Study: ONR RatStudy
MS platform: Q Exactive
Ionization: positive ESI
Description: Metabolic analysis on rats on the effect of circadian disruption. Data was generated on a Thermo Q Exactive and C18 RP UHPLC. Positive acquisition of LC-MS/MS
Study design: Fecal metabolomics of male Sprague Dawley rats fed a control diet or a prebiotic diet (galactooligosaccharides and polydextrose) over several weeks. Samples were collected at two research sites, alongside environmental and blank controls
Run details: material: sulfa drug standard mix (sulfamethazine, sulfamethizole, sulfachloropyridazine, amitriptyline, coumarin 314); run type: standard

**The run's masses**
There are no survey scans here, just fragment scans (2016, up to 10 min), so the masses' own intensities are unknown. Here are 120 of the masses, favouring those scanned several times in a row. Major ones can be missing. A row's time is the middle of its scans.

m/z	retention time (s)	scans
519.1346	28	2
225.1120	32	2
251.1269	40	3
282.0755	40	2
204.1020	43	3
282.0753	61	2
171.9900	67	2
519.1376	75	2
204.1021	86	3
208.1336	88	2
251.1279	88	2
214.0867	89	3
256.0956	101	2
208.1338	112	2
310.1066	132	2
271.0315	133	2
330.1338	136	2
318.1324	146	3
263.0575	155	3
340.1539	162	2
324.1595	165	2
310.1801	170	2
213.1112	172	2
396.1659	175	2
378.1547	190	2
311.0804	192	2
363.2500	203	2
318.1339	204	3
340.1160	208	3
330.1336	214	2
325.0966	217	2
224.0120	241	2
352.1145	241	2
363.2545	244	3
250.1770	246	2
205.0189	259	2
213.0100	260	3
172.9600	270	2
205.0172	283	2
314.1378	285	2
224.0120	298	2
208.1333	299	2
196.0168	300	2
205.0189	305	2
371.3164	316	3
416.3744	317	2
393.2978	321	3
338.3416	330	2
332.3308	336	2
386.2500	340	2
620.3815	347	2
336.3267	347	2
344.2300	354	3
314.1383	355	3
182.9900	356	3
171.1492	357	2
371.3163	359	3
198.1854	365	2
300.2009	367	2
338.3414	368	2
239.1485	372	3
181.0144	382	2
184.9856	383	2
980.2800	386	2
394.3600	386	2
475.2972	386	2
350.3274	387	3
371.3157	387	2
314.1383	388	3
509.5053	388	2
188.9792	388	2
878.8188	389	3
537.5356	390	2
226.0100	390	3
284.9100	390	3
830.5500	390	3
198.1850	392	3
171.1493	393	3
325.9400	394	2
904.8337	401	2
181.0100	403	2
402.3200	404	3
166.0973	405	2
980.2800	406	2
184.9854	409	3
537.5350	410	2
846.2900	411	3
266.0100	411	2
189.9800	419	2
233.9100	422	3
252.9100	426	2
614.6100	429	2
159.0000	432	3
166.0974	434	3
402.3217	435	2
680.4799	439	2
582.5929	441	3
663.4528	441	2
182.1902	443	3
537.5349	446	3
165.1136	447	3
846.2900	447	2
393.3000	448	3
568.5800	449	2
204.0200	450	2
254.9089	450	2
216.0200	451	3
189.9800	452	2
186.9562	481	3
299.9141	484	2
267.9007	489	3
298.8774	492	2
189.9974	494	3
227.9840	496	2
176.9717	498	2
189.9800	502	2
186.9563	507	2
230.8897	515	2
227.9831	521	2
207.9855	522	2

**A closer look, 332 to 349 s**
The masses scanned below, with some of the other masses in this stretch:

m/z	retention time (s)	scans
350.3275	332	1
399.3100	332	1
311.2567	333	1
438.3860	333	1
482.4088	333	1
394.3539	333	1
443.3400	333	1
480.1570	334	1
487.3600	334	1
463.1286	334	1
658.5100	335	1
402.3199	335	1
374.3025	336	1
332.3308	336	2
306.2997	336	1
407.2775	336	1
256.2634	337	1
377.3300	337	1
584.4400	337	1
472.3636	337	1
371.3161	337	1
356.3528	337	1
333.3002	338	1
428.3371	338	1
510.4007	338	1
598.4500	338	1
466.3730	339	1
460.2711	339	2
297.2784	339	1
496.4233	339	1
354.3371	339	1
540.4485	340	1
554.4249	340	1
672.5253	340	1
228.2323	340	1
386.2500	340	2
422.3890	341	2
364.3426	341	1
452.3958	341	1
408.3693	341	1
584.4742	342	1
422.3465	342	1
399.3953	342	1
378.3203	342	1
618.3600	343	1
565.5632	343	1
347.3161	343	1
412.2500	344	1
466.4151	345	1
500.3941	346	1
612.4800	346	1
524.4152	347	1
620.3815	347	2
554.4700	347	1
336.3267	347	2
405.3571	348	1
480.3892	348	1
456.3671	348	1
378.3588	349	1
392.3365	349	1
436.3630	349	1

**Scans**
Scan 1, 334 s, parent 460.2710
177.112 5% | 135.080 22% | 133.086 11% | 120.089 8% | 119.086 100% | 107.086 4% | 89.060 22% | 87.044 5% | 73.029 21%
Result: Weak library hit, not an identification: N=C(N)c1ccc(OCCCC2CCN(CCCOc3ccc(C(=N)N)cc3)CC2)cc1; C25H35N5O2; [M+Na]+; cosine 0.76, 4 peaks. Ranked ion formulas (unconfirmed): C26H38NO6+ 0.25. By mass alone: 119.086 C9H11+, 89.060 C4H9O2+, 73.029 C3H5O2+. Often a marker: 89.060 (polyethylene glycol unit); isomers are possible.

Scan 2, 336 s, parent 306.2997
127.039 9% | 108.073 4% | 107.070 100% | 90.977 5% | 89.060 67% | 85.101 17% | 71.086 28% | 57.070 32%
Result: C17H40NO3+; most likely C17H36O3 as [M+NH4]+. No structure assigned.
Structure candidates for C17H36O3 [M+NH4]+, most likely first: 2-(2-tridecoxyethoxy)ethanol, CCCCCCCCCCCCCOCCOCCO (0.16); other (0.84)
Peaks: 57.070 = C4H9+; 71.086 = C5H11+; 85.101 = C6H13+; 107.070 = C4H11O3+

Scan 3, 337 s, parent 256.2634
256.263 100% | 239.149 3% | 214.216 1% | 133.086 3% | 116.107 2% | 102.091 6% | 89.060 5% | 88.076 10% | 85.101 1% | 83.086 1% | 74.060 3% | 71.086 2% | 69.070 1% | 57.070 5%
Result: Ion formula C16H34NO+; adduct and structure open.
Peaks: 57.070 = C4H9+; 69.070 = C5H9+; 71.086 = C5H11+; 74.060 = C3H8NO+; 83.086 = C6H11+; 85.101 = C6H13+; 88.076 = C4H10NO+; 102.091 = C5H12NO+; 116.107 = C6H14NO+; 214.216 = C13H28NO+ (C3H6 lost); 256.263 = C16H34NO+ precursor

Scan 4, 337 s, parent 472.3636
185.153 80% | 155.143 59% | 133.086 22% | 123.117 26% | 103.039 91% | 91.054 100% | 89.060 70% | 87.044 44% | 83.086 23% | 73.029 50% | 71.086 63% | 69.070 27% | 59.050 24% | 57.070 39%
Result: Best ion formula, uncertain: C26H50NO6+. The call may need more than this one scan.
Peaks: 57.070 = C4H9+; 59.050 = C3H7O+; 69.070 = C5H9+; 71.086 = C5H11+; 73.029 = C3H5O2+; 83.086 = C6H11+; 87.044 = C4H7O2+; 91.054 = C7H7+; 103.039 = C4H7O3+; 123.117 = C9H15+; 155.143 = C10H19O+; 185.153 = C11H21O2+

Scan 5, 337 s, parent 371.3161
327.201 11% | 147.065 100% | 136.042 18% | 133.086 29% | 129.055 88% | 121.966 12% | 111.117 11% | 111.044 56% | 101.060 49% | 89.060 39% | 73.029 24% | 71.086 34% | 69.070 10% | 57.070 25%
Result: [M+H]+ of C22H42O4, probably Di(2-ethylhexyl) adipate, CCCCC(CC)COC(=O)CCCCC(=O)OCC(CC)CCCC.
Structure candidates for C22H42O4 [M+H]+, most likely first: Di(2-ethylhexyl) adipate, CCCCC(CC)COC(=O)CCCCC(=O)OCC(CC)CCCC (0.84); other (0.16)
Peaks: 57.070 = C4H9+; 69.070 = C5H9+; 71.086 = C5H11+; 73.029 = C3H5O2+; 101.060 = C5H9O2+; 111.044 = C6H7O2+; 111.117 = C8H15+; 129.055 = C6H9O3+; 147.065 = C6H11O4+

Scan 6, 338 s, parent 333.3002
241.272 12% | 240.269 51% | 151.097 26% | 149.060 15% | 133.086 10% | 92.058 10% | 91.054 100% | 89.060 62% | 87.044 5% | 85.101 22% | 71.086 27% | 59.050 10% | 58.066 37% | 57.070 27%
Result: Tentatively 2-[2-(2-tridecoxyethoxy)ethoxy]ethanol, CCCCCCCCCCCCCOCCOCCOCCO or a related isomer (C19H40O4, [M+H]+).
Peaks: 57.070 = C4H9+; 59.050 = C3H7O+; 71.086 = C5H11+; 85.101 = C6H13+; 87.044 = C4H7O2+; 91.054 = C7H7+; 151.097 = C6H15O4+

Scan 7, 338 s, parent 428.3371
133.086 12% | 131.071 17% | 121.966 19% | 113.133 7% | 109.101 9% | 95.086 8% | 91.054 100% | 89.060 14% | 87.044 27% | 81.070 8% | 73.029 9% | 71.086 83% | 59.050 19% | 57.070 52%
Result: C24H46NO5+; most likely C24H42O5 as [M+NH4]+. No structure assigned.
Peaks: 57.070 = C4H9+; 59.050 = C3H7O+; 71.086 = C5H11+; 73.029 = C3H5O2+; 81.070 = C6H9+; 87.044 = C4H7O2+; 91.054 = C7H7+; 95.086 = C7H11+; 109.101 = C8H13+; 113.133 = C8H17+; 131.071 = C6H11O3+

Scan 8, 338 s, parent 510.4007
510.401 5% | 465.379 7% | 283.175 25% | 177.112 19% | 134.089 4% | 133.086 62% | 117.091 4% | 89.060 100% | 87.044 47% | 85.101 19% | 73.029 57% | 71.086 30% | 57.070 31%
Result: Best ion formula, uncertain: C26H56NO8+.
Peaks: 57.070 = C4H9+; 71.086 = C5H11+; 73.029 = C3H5O2+; 85.101 = C6H13+; 87.044 = C4H7O2+; 89.060 = C4H9O2+; 117.091 = C6H13O2+; 133.086 = C6H13O3+; 177.112 = C8H17O4+; 283.175 = C12H27O7+; 465.379 = C25H53O7+ (CH3NO lost); 510.401 = C26H56NO8+ precursor

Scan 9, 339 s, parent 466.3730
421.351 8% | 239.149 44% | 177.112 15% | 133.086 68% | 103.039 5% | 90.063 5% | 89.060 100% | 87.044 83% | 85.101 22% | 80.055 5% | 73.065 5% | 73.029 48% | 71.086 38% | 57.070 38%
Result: C24H52NO7+; most likely C24H48O7 as [M+NH4]+. No structure assigned. Likely class: Carboxylic acids and derivatives. This scan alone may not settle the call.
Structure candidates for C24H48O7 [M+NH4]+, most likely first: CCCCCCCCCCCCCC(=O)OCCOCCOCCOCCOCCO (0.06); CCCCCCCCCCCCCOCCOCCOCCOCCOCCOC=O (in silico) (0.05); CCCCCCCCCCCCOCCOCCOCCOCCOCCOC(C)=O (0.03); other (0.86)
Peaks: 57.070 = C4H9+; 71.086 = C5H11+; 73.029 = C3H5O2+; 73.065 = C4H9O+; 85.101 = C6H13+; 87.044 = C4H7O2+; 103.039 = C4H7O3+; 239.149 = C10H23O6+; 421.351 = C23H49O6+ (CH3NO lost)

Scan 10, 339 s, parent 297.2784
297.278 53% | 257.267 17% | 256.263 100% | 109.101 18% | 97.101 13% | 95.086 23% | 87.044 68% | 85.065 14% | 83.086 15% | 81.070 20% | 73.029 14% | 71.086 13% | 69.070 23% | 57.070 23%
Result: C19H37O2+; most likely C19H36O2 as [M+H]+. No structure assigned.
Peaks: 57.070 = C4H9+; 69.070 = C5H9+; 71.086 = C5H11+; 73.029 = C3H5O2+; 81.070 = C6H9+; 83.086 = C6H11+; 85.065 = C5H9O+; 87.044 = C4H7O2+; 95.086 = C7H11+; 97.101 = C7H13+; 109.101 = C8H13+; 297.278 = C19H37O2+ precursor

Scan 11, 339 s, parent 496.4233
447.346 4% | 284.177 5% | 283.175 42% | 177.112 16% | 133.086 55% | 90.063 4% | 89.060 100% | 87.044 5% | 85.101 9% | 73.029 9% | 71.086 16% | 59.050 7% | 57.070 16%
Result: Tentatively 3,6,9,12,15,18-Hexaoxadotriacontan-1-ol, CCCCCCCCCCCCCCOCCOCCOCCOCCOCCOCCO or a related isomer (C26H54O7, [M+NH4]+).
Peaks: 57.070 = C4H9+; 59.050 = C3H7O+; 71.086 = C5H11+; 73.029 = C3H5O2+; 85.101 = C6H13+; 87.044 = C4H7O2+; 283.175 = C12H27O7+

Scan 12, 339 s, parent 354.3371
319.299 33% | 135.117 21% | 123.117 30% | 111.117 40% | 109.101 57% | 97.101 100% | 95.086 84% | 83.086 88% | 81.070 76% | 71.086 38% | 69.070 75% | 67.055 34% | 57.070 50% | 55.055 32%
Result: Level 3: related to FA 22:1 amide, with +O (+15.9949 Da). Formula C22H43NO2, [M+H]+. The link is tentative.
Peaks: 55.055 = C4H7+; 57.070 = C4H9+; 67.055 = C5H7+; 69.070 = C5H9+; 71.086 = C5H11+; 81.070 = C6H9+; 83.086 = C6H11+; 95.086 = C7H11+; 97.101 = C7H13+; 109.101 = C8H13+; 111.117 = C8H15+; 123.117 = C9H15+; 135.117 = C10H15+; 319.299 = C22H39O+ (H2O + NH3 lost)

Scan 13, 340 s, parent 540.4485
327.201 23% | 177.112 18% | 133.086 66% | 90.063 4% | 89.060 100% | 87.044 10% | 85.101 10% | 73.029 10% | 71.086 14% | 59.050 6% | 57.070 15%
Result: Tentatively CCCCCCCCCCCCCCOCCOCCOCCOCCOCCOCCOCCO or a related isomer (C28H58O8, [M+NH4]+).
Peaks: 57.070 = C4H9+; 59.050 = C3H7O+; 71.086 = C5H11+; 73.029 = C3H5O2+; 85.101 = C6H13+; 87.044 = C4H7O2+; 327.201 = C14H31O8+

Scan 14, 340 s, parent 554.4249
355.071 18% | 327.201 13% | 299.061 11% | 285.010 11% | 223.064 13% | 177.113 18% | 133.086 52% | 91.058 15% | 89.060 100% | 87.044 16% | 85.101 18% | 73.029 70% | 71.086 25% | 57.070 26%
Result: C28H60NO9+; most likely C28H56O9 as [M+NH4]+. No structure assigned. This scan alone may not settle the call.
Structure candidates for C28H56O9 [M+NH4]+, most likely first: CCCCCCCCCCCCCC(=O)OCCOCCOCCOCCOCCOCCOCCO (0.23); other (0.77)
Peaks: 57.070 = C4H9+; 71.086 = C5H11+; 73.029 = C3H5O2+; 85.101 = C6H13+; 87.044 = C4H7O2+; 89.060 = C4H9O2+; 133.086 = C6H13O3+; 177.113 = C8H17O4+; 327.201 = C14H31O8+

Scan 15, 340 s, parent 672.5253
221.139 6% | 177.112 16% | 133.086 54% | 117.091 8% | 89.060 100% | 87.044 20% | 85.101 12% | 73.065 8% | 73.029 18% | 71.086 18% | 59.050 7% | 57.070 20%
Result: Tentatively CCCCCCCCCCCCCCOCCOCCOCCOCCOCCOCCOCCOCCOCCOCCO or a related isomer (C34H70O11, [M+NH4]+).
Peaks: 57.070 = C4H9+; 59.050 = C3H7O+; 71.086 = C5H11+; 73.029 = C3H5O2+; 73.065 = C4H9O+; 85.101 = C6H13+; 87.044 = C4H7O2+; 89.060 = C4H9O2+; 117.091 = C6H13O2+; 133.086 = C6H13O3+; 177.112 = C8H17O4+; 221.139 = C10H21O5+

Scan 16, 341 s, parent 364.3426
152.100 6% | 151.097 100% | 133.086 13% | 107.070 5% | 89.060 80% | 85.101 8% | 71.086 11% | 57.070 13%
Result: Tentatively 2-[2-(2-tetradecoxyethoxy)ethoxy]ethanol, CCCCCCCCCCCCCCOCCOCCOCCO or a related isomer (C20H42O4, [M+NH4]+).
Peaks: 57.070 = C4H9+; 71.086 = C5H11+; 85.101 = C6H13+; 107.070 = C4H11O3+; 151.097 = C6H15O4+

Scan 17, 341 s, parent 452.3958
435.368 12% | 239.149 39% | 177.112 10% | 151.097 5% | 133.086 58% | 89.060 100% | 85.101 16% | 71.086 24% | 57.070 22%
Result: Tentatively CCCCCCCCCCCCCCOCCOCCOCCOCCOCCO or a related isomer (C24H50O6, [M+NH4]+).
Peaks: 57.070 = C4H9+; 71.086 = C5H11+; 85.101 = C6H13+; 151.097 = C6H15O4+; 239.149 = C10H23O6+; 435.368 = C24H51O6+ (NH3 lost)

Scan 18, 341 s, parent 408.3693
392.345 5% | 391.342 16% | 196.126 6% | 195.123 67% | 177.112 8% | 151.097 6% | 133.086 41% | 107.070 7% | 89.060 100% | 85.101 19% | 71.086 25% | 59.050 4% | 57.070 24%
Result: Tentatively 2-[2-[2-(2-tetradecoxyethoxy)ethoxy]ethoxy]ethanol, CCCCCCCCCCCCCCOCCOCCOCCOCCO or a related isomer (C22H46O5, [M+NH4]+).
Peaks: 57.070 = C4H9+; 59.050 = C3H7O+; 71.086 = C5H11+; 85.101 = C6H13+; 107.070 = C4H11O3+; 151.097 = C6H15O4+; 195.123 = C8H19O5+; 391.342 = C22H47O5+ (NH3 lost)

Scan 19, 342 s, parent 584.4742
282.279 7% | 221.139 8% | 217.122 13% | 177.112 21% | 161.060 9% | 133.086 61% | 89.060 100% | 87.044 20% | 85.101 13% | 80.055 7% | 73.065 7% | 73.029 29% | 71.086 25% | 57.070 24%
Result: Tentatively CCCCCCCCCCCCCCOCCOCCOCCOCCOCCOCCOCCOCCO or a related isomer (C30H62O9, [M+NH4]+). Likely class: Organooxygen compounds.
Peaks: 57.070 = C4H9+; 71.086 = C5H11+; 73.029 = C3H5O2+; 73.065 = C4H9O+; 85.101 = C6H13+; 87.044 = C4H7O2+; 89.060 = C4H9O2+; 133.086 = C6H13O3+; 161.060 = C10H9O2+; 177.112 = C8H17O4+; 217.122 = C14H17O2+; 221.139 = C10H21O5+; 282.279 = C18H36NO+

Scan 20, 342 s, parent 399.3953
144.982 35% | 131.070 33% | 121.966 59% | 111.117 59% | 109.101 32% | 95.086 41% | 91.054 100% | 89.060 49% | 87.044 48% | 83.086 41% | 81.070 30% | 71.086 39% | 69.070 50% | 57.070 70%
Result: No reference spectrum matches. No confident formula. By mass alone: 111.117 C8H15+, 109.101 C8H13+, 95.086 C7H11+, 91.054 C7H7+, 89.060 C4H9O2+, 87.044 C4H7O2+, 83.086 C6H11+, 81.070 C6H9+, 71.086 C5H11+, 69.070 C5H9+, 57.070 C4H9+. Often a marker: 91.054 (benzyl or tropylium), 89.060 (polyethylene glycol unit); isomers are possible.

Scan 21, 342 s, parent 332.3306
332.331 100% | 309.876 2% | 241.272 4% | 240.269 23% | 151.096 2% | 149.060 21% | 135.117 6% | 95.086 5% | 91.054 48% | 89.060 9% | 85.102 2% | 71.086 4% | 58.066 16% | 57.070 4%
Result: [M]+ of C23H42N: Benzyl-dimethyl-tetradecylammonium, CCCCCCCCCCCCCC[N+](C)(C)Cc1ccccc1, or an isomer much like it.
Structure candidates for C23H42N [M]+, most likely first: Benzyl-dimethyl-tetradecylammonium, CCCCCCCCCCCCCC[N+](C)(C)Cc1ccccc1 (0.48); other (0.52)
Peaks: 57.070 = C4H9+; 58.066 = C3H8N+; 71.086 = C5H11+; 85.102 = C6H13+; 91.054 = C7H7+; 95.086 = C7H11+; 135.117 = C10H15+; 240.269 = C16H34N+ (C7H8 lost); 332.331 = C23H42N+ precursor

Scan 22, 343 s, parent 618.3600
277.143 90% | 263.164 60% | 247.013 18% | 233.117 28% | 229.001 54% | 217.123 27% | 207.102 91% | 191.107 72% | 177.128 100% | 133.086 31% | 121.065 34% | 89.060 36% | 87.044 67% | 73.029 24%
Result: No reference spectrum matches. Ranked ion formulas (unconfirmed): C27H57NO12P+ 0.15. By mass alone: 89.060 C4H9O2+, 87.044 C4H7O2+, 73.029 C3H5O2+. Often a marker: 89.060 (polyethylene glycol unit); isomers are possible.

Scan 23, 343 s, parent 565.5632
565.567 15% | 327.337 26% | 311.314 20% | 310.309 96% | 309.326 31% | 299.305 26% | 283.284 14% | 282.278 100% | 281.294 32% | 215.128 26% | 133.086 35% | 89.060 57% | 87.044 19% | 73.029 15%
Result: Tentatively N-[2-(hexadecanoylamino)ethyl]octadecanamide, CCCCCCCCCCCCCCCCCC(=O)NCCNC(=O)CCCCCCCCCCCCCCC or a related isomer (C36H72N2O2, [M+H]+).
Peaks: 73.029 = C3H5O2+; 87.044 = C4H7O2+; 281.294 = C18H37N2+; 282.278 = C18H36NO+; 299.305 = C18H39N2O+; 309.326 = C20H41N2+; 310.309 = C20H40NO+; 327.337 = C20H43N2O+; 565.567 = C36H73N2O2+ precursor

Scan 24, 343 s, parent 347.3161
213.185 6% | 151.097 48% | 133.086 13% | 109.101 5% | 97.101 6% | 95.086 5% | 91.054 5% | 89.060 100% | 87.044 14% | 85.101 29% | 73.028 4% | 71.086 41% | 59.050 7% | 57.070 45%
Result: Appears at about the same time as scan 16, and together they fit one molecule, C20H42O4, as [M+NH4]+ there and [M+H]+ here. The ion is then C20H43O4+.
Structure candidates for C20H42O4 [M+H]+, most likely first: 2-[2-(2-tetradecoxyethoxy)ethoxy]ethanol, CCCCCCCCCCCCCCOCCOCCOCCO (0.43); other (0.57)
Peaks: 57.070 = C4H9+; 59.050 = C3H7O+; 71.086 = C5H11+; 73.028 = C3H5O2+; 85.101 = C6H13+; 87.044 = C4H7O2+; 91.054 = C7H7+; 95.086 = C7H11+; 97.101 = C7H13+; 109.101 = C8H13+; 151.097 = C6H15O4+

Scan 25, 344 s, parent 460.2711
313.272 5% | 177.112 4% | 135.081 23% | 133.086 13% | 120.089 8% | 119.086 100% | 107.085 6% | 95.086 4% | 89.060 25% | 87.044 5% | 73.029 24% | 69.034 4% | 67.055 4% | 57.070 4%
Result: Best ion formula, uncertain: C27H34N5O2+. This scan alone may not settle the call.
Peaks: 57.070 = C4H9+; 67.055 = C5H7+; 69.034 = C4H5O+; 73.029 = C3H5O2+; 87.044 = C4H7O2+; 95.086 = C7H11+; 107.085 = C8H11+; 119.086 = C9H11+; 135.081 = C9H11O+

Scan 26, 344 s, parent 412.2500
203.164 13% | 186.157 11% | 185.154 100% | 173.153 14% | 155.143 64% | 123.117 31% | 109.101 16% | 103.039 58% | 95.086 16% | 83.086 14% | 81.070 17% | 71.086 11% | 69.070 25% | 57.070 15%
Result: C18H38NO9+; most likely C18H34O9 as [M+NH4]+. No structure assigned. This scan alone may not settle the call.
Peaks: 57.070 = C4H9+; 69.070 = C5H9+; 71.086 = C5H11+; 81.070 = C6H9+; 83.086 = C6H11+; 95.086 = C7H11+; 103.039 = C4H7O3+; 109.101 = C8H13+; 123.117 = C9H15+; 155.143 = C10H19O+; 173.153 = C10H21O2+; 185.154 = C11H21O2+; 203.164 = C11H23O3+

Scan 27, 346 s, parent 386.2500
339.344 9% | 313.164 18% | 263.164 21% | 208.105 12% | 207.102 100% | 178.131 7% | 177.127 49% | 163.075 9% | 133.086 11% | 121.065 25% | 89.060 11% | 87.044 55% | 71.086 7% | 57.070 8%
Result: [M+NH4]+ of C20H32O6, probably Cc1cc(CCC(=O)OCCOCCOCCO)cc(C(C)(C)C)c1O.
Structure candidates for C20H32O6 [M+NH4]+, most likely first: Cc1cc(CCC(=O)OCCOCCOCCO)cc(C(C)(C)C)c1O (0.78); other (0.22)
Peaks: 57.070 = C4H9+; 71.086 = C5H11+; 87.044 = C4H7O2+; 89.060 = C4H9O2+; 121.065 = C8H9O+; 133.086 = C6H13O3+; 163.075 = C10H11O2+; 177.127 = C12H17O+; 207.102 = C12H15O3+; 313.164 = C16H25O6+ (C4H11N lost)

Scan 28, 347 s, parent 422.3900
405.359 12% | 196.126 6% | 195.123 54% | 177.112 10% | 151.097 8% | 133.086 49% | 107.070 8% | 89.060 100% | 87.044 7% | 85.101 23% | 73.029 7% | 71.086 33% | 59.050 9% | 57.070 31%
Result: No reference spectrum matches. No confident formula. By mass alone: 107.070 C4H11O3+, 89.060 C4H9O2+, 87.044 C4H7O2+, 85.101 C6H13+, 73.029 C3H5O2+, 71.086 C5H11+, 59.050 C3H7O+, 57.070 C4H9+. Often a marker: 89.060 (polyethylene glycol unit); isomers are possible.

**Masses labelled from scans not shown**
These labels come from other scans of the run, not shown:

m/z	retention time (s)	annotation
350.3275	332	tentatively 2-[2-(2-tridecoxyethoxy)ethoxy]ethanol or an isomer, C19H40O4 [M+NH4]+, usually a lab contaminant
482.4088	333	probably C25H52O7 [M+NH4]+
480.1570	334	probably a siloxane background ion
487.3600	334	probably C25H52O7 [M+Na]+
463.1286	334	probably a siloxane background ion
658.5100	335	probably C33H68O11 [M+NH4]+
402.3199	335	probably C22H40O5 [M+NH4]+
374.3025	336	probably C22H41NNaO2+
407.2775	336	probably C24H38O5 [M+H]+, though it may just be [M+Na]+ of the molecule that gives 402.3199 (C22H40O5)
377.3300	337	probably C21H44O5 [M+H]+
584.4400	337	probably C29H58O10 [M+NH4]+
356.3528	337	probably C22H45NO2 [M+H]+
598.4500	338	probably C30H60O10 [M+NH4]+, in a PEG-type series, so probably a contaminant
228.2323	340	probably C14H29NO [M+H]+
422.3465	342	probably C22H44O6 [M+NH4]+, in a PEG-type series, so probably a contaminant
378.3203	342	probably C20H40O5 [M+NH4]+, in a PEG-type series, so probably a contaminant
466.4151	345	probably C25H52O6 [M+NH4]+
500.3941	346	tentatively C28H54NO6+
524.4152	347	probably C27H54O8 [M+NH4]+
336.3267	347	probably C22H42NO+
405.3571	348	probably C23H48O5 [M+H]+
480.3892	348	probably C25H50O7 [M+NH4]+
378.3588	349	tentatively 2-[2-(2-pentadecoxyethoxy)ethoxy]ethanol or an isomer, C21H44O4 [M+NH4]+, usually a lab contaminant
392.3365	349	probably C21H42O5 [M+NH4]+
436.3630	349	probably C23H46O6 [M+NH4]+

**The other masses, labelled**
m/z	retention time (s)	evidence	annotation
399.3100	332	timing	probably [M+Na]+ of the molecule that gives 377.3300 (C21H44O5)
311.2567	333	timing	probably [M+Na]+ of the molecule that gives 306.2997 (C17H36O3)
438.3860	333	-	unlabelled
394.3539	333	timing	probably [M+NH4]+ of the molecule that gives 377.3300 (C21H44O5)
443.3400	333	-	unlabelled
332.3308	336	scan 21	Benzyl-dimethyl-tetradecylammonium or an isomer, C23H42N [M]+, usually a lab contaminant
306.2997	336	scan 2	probably C17H36O3 [M+NH4]+
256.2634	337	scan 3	C16H34NO+
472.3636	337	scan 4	tentatively C26H50NO6+
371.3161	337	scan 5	likely Di(2-ethylhexyl) adipate, C22H42O4 [M+H]+, usually a lab contaminant
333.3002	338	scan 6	tentatively 2-[2-(2-tridecoxyethoxy)ethoxy]ethanol or an isomer, C19H40O4 [M+H]+, usually a lab contaminant
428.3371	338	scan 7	probably C24H42O5 [M+NH4]+
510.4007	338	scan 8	tentatively C26H56NO8+, in a PEG-type series, so probably a contaminant
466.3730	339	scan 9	probably C24H48O7 [M+NH4]+, in a PEG-type series, so probably a contaminant
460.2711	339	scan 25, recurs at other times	tentatively C27H34N5O2+ (perhaps background, or a peak's tail)
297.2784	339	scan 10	probably C19H36O2 [M+H]+
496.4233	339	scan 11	tentatively 3,6,9,12,15,18-Hexaoxadotriacontan-1-ol or an isomer, C26H54O7 [M+NH4]+, usually a lab contaminant
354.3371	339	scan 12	probably C22H43NO2 [M+H]+
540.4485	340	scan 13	tentatively CCCCCCCCCCCCCCOCCOCCOCCOCCOCCOCCOCCO or an isomer, C28H58O8 [M+NH4]+, usually a lab contaminant
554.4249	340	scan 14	probably C28H56O9 [M+NH4]+, in a PEG-type series, so probably a contaminant
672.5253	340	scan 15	tentatively CCCCCCCCCCCCCCOCCOCCOCCOCCOCCOCCOCCOCCOCCOCCO or an isomer, C34H70O11 [M+NH4]+, usually a lab contaminant
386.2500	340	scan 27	likely Cc1cc(CCC(=O)OCCOCCOCCO)cc(C(C)(C)C)c1O, C20H32O6 [M+NH4]+, usually a lab contaminant
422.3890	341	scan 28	unlabelled
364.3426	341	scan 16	tentatively 2-[2-(2-tetradecoxyethoxy)ethoxy]ethanol or an isomer, C20H42O4 [M+NH4]+, usually a lab contaminant
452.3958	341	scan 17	tentatively CCCCCCCCCCCCCCOCCOCCOCCOCCOCCO or an isomer, C24H50O6 [M+NH4]+, usually a lab contaminant
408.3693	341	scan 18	tentatively 2-[2-[2-(2-tetradecoxyethoxy)ethoxy]ethoxy]ethanol or an isomer, C22H46O5 [M+NH4]+, usually a lab contaminant
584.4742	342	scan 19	tentatively CCCCCCCCCCCCCCOCCOCCOCCOCCOCCOCCOCCOCCO or an isomer, C30H62O9 [M+NH4]+, usually a lab contaminant
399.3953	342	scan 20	unlabelled
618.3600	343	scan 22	unlabelled
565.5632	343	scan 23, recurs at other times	tentatively N-[2-(hexadecanoylamino)ethyl]octadecanamide or an isomer, C36H72N2O2 [M+H]+, usually a lab contaminant (perhaps background, or a peak's tail)
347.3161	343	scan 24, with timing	probably [M+H]+ of the molecule that gives 364.3426 (tentatively 2-[2-(2-tetradecoxyethoxy)ethoxy]ethanol or an isomer), usually a lab contaminant
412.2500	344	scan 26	probably C18H34O9 [M+NH4]+
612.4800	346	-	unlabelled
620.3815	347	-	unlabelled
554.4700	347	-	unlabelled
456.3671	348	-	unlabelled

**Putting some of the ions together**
- At 336 s, 2 masses probably come from one molecule, C17H36O3: 306.2997 [M+NH4]+ and 311.2567 [M+Na]+.
- At 337 s, 3 masses probably come from one molecule, C21H44O5: 377.3300 [M+H]+, 399.3100 [M+Na]+ and 394.3539 [M+NH4]+.
- At 341 s, 2 masses probably come from one molecule, tentatively 2-[2-(2-tetradecoxyethoxy)ethoxy]ethanol or an isomer (C20H42O4), usually a lab contaminant: 364.3426 [M+NH4]+ and 347.3161 [M+H]+.